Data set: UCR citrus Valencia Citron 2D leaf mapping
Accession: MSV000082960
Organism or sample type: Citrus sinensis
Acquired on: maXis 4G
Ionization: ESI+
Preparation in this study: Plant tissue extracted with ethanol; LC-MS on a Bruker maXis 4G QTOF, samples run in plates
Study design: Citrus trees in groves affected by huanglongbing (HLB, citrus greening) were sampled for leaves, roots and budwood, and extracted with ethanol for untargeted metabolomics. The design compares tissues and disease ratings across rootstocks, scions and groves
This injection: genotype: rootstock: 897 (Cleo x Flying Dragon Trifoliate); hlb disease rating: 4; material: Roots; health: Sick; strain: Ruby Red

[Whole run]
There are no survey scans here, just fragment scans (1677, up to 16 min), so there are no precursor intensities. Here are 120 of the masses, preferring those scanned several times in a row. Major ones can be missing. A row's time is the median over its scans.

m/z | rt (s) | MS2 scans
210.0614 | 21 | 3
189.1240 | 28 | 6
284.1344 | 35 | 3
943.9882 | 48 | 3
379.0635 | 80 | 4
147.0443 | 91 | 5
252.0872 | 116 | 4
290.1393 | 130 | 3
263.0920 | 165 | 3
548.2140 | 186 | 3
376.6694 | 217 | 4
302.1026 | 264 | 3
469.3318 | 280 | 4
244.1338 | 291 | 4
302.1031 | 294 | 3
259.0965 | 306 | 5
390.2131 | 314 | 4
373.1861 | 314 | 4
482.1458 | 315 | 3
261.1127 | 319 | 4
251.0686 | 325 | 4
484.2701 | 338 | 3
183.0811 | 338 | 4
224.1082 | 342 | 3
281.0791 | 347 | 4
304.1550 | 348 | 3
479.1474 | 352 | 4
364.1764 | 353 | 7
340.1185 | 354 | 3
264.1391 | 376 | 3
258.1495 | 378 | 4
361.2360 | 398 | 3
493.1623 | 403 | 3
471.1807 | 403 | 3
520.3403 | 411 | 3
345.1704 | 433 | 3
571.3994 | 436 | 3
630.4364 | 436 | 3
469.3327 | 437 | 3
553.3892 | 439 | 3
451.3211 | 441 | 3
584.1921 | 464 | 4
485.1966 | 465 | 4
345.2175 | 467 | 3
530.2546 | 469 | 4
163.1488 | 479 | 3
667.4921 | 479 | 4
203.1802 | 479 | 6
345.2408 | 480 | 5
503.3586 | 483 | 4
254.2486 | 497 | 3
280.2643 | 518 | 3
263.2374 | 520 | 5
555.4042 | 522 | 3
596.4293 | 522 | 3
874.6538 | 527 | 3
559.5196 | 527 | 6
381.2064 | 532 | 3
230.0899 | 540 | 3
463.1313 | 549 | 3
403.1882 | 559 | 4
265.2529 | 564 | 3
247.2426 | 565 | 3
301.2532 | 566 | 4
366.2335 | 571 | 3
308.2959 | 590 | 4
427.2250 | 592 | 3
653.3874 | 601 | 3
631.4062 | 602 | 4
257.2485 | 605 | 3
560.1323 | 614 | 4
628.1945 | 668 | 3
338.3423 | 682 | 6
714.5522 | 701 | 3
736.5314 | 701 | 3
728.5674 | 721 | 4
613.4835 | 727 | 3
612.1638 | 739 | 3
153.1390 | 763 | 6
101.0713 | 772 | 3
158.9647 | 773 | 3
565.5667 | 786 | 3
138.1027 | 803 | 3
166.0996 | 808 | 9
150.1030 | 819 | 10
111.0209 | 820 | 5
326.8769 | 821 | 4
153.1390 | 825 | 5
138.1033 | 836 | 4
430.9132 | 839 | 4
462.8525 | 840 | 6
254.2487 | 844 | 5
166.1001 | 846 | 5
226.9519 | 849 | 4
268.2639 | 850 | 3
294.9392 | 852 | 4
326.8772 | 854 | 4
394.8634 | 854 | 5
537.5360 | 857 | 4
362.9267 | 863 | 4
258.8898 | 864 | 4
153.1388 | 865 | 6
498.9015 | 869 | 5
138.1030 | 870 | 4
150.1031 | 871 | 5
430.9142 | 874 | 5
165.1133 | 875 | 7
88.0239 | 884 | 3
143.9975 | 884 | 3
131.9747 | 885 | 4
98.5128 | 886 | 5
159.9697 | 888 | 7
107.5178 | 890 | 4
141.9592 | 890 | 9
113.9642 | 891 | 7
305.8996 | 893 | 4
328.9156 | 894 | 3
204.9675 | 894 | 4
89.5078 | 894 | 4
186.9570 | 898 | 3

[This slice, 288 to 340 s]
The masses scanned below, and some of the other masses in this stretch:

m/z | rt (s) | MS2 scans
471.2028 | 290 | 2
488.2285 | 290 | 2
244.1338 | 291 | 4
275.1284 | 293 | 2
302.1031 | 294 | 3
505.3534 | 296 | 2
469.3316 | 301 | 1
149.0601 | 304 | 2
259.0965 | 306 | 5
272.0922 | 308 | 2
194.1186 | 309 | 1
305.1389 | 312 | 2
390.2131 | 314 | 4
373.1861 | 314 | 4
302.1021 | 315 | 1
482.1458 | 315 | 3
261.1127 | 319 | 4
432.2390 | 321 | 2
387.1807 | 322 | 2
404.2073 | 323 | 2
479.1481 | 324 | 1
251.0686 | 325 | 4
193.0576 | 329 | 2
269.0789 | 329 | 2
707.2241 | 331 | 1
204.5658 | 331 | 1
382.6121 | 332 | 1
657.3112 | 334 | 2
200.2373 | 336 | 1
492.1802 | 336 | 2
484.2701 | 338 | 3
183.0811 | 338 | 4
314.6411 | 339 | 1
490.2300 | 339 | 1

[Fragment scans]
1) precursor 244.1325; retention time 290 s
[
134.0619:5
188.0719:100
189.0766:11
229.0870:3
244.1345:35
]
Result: Ion formula C15H18NO2+; adduct and structure open. (p = 1.00). Likely class: Quinolines and derivatives. May be an in-source fragment.
Fragment ions: 188.0719 C11H10NO2+; 244.1345 C15H18NO2+ precursor

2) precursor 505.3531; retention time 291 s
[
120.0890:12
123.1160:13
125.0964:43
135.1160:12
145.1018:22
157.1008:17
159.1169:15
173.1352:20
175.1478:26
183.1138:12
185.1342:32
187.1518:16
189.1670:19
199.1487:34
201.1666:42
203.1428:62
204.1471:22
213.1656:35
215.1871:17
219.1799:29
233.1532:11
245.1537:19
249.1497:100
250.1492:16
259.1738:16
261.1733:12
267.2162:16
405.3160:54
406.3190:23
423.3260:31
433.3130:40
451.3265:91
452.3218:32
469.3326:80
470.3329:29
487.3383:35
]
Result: Precursor loses 2 H2O to 469.3326. By mass alone: 159.1169 C12H15+, 145.1018 C11H13+. Formula: undetermined. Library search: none.

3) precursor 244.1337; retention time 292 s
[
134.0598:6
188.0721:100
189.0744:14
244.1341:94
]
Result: Ion formula C15H18NO2+; adduct and structure open. (p = 1.00). Likely class: Quinolines and derivatives. May be an in-source fragment.
Fragment ions: 134.0598 C8H8NO+; 188.0721 C11H10NO2+; 244.1341 C15H18NO2+ precursor

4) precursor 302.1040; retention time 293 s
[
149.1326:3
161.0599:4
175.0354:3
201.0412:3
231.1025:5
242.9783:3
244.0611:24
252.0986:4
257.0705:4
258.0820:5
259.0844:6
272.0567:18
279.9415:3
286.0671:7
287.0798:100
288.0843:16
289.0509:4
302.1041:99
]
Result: Ion C16H16NO5+, likely [M+H]+ of C16H15NO5; structure open. (p = 0.96).
Ranked candidates for C16H15NO5 [M+H]+: Citpressine I, COc1cc(O)c2c(=O)c3ccc(O)c(OC)c3n(C)c2c1 0.32; grandisine I, COc1cc(O)c2c(=O)c3ccc(OC)c(O)c3n(C)c2c1 0.09; not listed 0.59
Fragment ions: 231.1025 C14H15O3+; 244.0611 C13H10NO4+; 272.0567 C14H10NO5+; 302.1041 C16H16NO5+ precursor

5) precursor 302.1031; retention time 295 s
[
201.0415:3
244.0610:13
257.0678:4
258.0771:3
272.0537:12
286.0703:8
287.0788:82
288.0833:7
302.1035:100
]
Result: Ion C16H16NO5+, likely [M+H]+ of C16H15NO5; structure open. (p = 0.97).
Ranked candidates for C16H15NO5 [M+H]+: Citpressine I, COc1cc(O)c2c(=O)c3ccc(O)c(OC)c3n(C)c2c1 0.32; grandisine I, COc1cc(O)c2c(=O)c3ccc(OC)c(O)c3n(C)c2c1 0.09; not listed 0.59
Fragment ions: 244.0610 C13H10NO4+; 272.0537 C14H10NO5+; 286.0703 C15H12NO5+; 302.1035 C16H16NO5+ precursor

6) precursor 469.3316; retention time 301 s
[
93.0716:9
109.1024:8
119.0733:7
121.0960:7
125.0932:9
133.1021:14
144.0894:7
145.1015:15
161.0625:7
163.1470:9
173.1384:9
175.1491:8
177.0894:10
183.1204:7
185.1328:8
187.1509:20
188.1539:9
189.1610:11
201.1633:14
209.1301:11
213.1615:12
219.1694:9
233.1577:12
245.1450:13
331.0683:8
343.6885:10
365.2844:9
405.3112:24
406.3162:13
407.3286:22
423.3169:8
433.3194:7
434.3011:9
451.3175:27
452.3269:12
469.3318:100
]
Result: Ion formula C30H45O4+; adduct and structure open.

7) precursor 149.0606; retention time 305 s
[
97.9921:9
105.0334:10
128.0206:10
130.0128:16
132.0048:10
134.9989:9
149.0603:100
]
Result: Best ion formula, uncertain: C9H9O2+. This scan alone may not settle the call.

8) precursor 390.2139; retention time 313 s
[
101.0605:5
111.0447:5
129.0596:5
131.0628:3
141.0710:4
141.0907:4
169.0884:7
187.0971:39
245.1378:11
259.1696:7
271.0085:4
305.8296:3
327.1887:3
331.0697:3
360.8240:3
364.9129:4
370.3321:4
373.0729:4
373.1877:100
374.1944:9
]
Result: Ion C18H32NO8+, likely [M+NH4]+ of C18H28O8; structure open. (p = 0.95).
Ranked candidates for C18H28O8 [M+NH4]+: O=C1CCCCC(=O)OCCCOC(=O)CCCCC(=O)OCCCO1 (in silico) 0.09; CC1COC(=O)CCCCC(=O)OC(C)COC(=O)CCCCC(=O)O1 (in silico) 0.05; CC1COC(=O)CCCCC(=O)OCC(C)OC(=O)CCCCC(=O)O1 (in silico) 0.03; not listed 0.83
Fragment ions: 101.0605 C5H9O2+; 111.0447 C6H7O2+; 141.0710 C11H9+; 187.0971 C9H15O4+; 245.1378 C12H21O5+; 259.1696 C17H23O2+; 373.1877 C18H29O8+

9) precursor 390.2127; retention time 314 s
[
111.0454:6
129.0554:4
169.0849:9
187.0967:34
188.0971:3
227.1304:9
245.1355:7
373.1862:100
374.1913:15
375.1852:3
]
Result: Ion C18H32NO8+, likely [M+NH4]+ of C18H28O8; structure open. (p = 0.98).
Ranked candidates for C18H28O8 [M+NH4]+: O=C1CCCCC(=O)OCCCOC(=O)CCCCC(=O)OCCCO1 (in silico) 0.09; CC1COC(=O)CCCCC(=O)OC(C)COC(=O)CCCCC(=O)O1 (in silico) 0.05; CC1COC(=O)CCCCC(=O)OCC(C)OC(=O)CCCCC(=O)O1 (in silico) 0.03; not listed 0.83
Fragment ions: 111.0454 C6H7O2+; 169.0849 C9H13O3+; 187.0967 C9H15O4+; 373.1862 C18H29O8+

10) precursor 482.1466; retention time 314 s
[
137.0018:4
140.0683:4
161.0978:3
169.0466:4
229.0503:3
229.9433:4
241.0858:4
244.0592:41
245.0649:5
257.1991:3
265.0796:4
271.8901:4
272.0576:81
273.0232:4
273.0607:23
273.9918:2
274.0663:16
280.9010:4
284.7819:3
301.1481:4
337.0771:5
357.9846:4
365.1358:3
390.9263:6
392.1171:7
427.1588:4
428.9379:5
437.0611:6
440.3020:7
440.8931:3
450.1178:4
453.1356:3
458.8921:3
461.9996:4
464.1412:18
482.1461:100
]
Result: Ion C25H24NO9+, likely [M+H]+ of C25H23NO9; structure open. (p = 0.91).
Fragment ions: 241.0858 C15H13O3+; 244.0592 C13H10NO4+; 272.0576 C14H10NO5+; 273.0232 C10H9O9+; 450.1178 C24H20NO8+; 482.1461 C25H24NO9+ precursor

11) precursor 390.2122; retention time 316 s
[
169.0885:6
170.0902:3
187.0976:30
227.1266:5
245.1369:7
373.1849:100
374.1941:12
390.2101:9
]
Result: Ion C18H32NO8+, likely [M+NH4]+ of C18H28O8; structure open. (p = 0.96).
Ranked candidates for C18H28O8 [M+NH4]+: O=C1CCCCC(=O)OCCCOC(=O)CCCCC(=O)OCCCO1 (in silico) 0.09; CC1COC(=O)CCCCC(=O)OC(C)COC(=O)CCCCC(=O)O1 (in silico) 0.05; CC1COC(=O)CCCCC(=O)OCC(C)OC(=O)CCCCC(=O)O1 (in silico) 0.03; not listed 0.83
Fragment ions: 187.0976 C9H15O4+; 227.1266 C12H19O4+; 245.1369 C12H21O5+; 373.1849 C18H29O8+; 390.2101 C18H32NO8+ precursor

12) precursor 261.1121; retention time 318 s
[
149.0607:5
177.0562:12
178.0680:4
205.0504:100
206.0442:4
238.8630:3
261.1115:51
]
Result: Ion C15H17O4+, likely [M+H]+ of C15H16O4; structure open. (p = 0.96). Likely class: Coumarins and derivatives.
Fragment ions: 149.0607 C9H9O2+; 205.0504 C11H9O4+; 261.1115 C15H17O4+ precursor

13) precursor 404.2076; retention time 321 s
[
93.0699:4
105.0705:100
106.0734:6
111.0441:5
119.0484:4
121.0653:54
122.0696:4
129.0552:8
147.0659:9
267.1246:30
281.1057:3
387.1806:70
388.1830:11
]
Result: Ion formula C22H30NO6+; adduct and structure open. (p = 1.00).
Fragment ions: 93.0699 C7H9+; 105.0705 C8H9+; 111.0441 C6H7O2+; 121.0653 C8H9O+; 129.0552 C6H9O3+; 147.0659 C6H11O4+; 387.1806 C22H27O6+

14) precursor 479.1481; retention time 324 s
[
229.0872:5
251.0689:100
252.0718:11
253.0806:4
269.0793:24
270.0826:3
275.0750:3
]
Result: Ion formula C28H24NaO6+; adduct and structure open. (p = 0.99). Likely class: Coumarins and derivatives.
Fragment ions: 229.0872 C14H13O3+

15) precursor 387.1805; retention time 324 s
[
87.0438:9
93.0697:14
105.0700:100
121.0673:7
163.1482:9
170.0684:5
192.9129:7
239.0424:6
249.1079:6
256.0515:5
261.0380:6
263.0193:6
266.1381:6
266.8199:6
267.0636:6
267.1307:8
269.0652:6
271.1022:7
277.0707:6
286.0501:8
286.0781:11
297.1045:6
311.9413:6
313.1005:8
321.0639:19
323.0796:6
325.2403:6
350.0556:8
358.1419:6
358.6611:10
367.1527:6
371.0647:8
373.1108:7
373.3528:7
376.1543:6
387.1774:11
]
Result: [M+H]+ of C22H26O6, probably Cc1ccc(C2OC3COC(c4ccc(C)cc4)OC3C(C(O)CO)O2)cc1. (p = 0.71).
Ranked candidates for C22H26O6 [M+H]+: Cc1ccc(C2OC3COC(c4ccc(C)cc4)OC3C(C(O)CO)O2)cc1 0.71; not listed 0.29
Fragment ions: 87.0438 C4H7O2+; 93.0697 C7H9+; 105.0700 C8H9+; 163.1482 C12H19+; 261.0380 C13H9O6+; 277.0707 C14H13O6+; 387.1774 C22H27O6+ precursor

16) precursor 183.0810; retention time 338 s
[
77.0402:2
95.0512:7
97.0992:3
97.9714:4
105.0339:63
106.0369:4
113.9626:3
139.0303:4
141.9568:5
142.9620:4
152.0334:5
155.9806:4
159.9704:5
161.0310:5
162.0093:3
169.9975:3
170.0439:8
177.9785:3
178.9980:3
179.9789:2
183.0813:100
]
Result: Ion C13H11O+, likely [M+H]+ of C13H10O; structure open. (p = 0.95). Likely class: Benzene and substituted derivatives.
Ranked candidates for C13H10O [M+H]+: Benzophenone, O=C(c1ccccc1)c1ccccc1 0.43; not listed 0.57
Fragment ions: 105.0339 C7H5O+; 183.0813 C13H11O+ precursor

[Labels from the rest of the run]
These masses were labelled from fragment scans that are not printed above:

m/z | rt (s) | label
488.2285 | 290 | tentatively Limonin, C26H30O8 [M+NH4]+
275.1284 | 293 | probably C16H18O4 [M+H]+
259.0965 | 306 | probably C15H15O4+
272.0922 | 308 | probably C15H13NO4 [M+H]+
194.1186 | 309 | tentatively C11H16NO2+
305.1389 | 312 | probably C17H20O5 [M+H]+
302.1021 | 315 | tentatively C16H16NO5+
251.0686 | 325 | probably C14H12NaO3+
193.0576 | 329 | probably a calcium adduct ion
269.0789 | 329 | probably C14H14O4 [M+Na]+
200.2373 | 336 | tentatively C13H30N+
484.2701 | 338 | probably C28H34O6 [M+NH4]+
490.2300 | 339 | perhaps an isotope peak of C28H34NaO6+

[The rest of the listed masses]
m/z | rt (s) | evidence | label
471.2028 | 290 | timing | probably [M+H]+ of the molecule that gives 488.2285 (tentatively Limonin)
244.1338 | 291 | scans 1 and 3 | C15H18NO2+
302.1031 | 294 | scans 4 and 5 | probably C16H15NO5 [M+H]+
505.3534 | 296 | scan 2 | unassigned
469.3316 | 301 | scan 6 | probably C30H45O4+
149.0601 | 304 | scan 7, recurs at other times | tentatively C9H9O2+ (perhaps background, or a peak's tail)
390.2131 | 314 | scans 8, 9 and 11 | probably C18H28O8 [M+NH4]+
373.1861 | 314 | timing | probably [M+H]+ of the molecule that gives 390.2131 (C18H28O8)
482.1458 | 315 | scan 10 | probably C25H23NO9 [M+H]+
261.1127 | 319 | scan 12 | probably C15H16O4 [M+H]+
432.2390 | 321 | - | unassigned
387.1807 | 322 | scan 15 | likely Cc1ccc(C2OC3COC(c4ccc(C)cc4)OC3C(C(O)CO)O2)cc1, C22H26O6 [M+H]+
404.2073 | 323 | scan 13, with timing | probably [M+NH4]+ of the molecule that gives 387.1807 (C22H26O6)
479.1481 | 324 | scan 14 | C28H24NaO6+
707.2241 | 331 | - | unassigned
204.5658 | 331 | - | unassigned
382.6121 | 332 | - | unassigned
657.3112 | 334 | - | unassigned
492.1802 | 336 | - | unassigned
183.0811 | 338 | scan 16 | probably C13H10O [M+H]+
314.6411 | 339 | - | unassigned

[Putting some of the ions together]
- At 290 s, 2 masses probably come from one molecule, tentatively Limonin (C26H30O8): 488.2285 [M+NH4]+ and 471.2028 [M+H]+.
- At 314 s, 2 masses probably come from one molecule, C18H28O8: 390.2131 [M+NH4]+ and 373.1861 [M+H]+.
- At 322 s, 2 masses probably come from one molecule, likely Cc1ccc(C2OC3COC(c4ccc(C)cc4)OC3C(C(O)CO)O2)cc1 (C22H26O6): 387.1807 [M+H]+ and 404.2073 [M+NH4]+.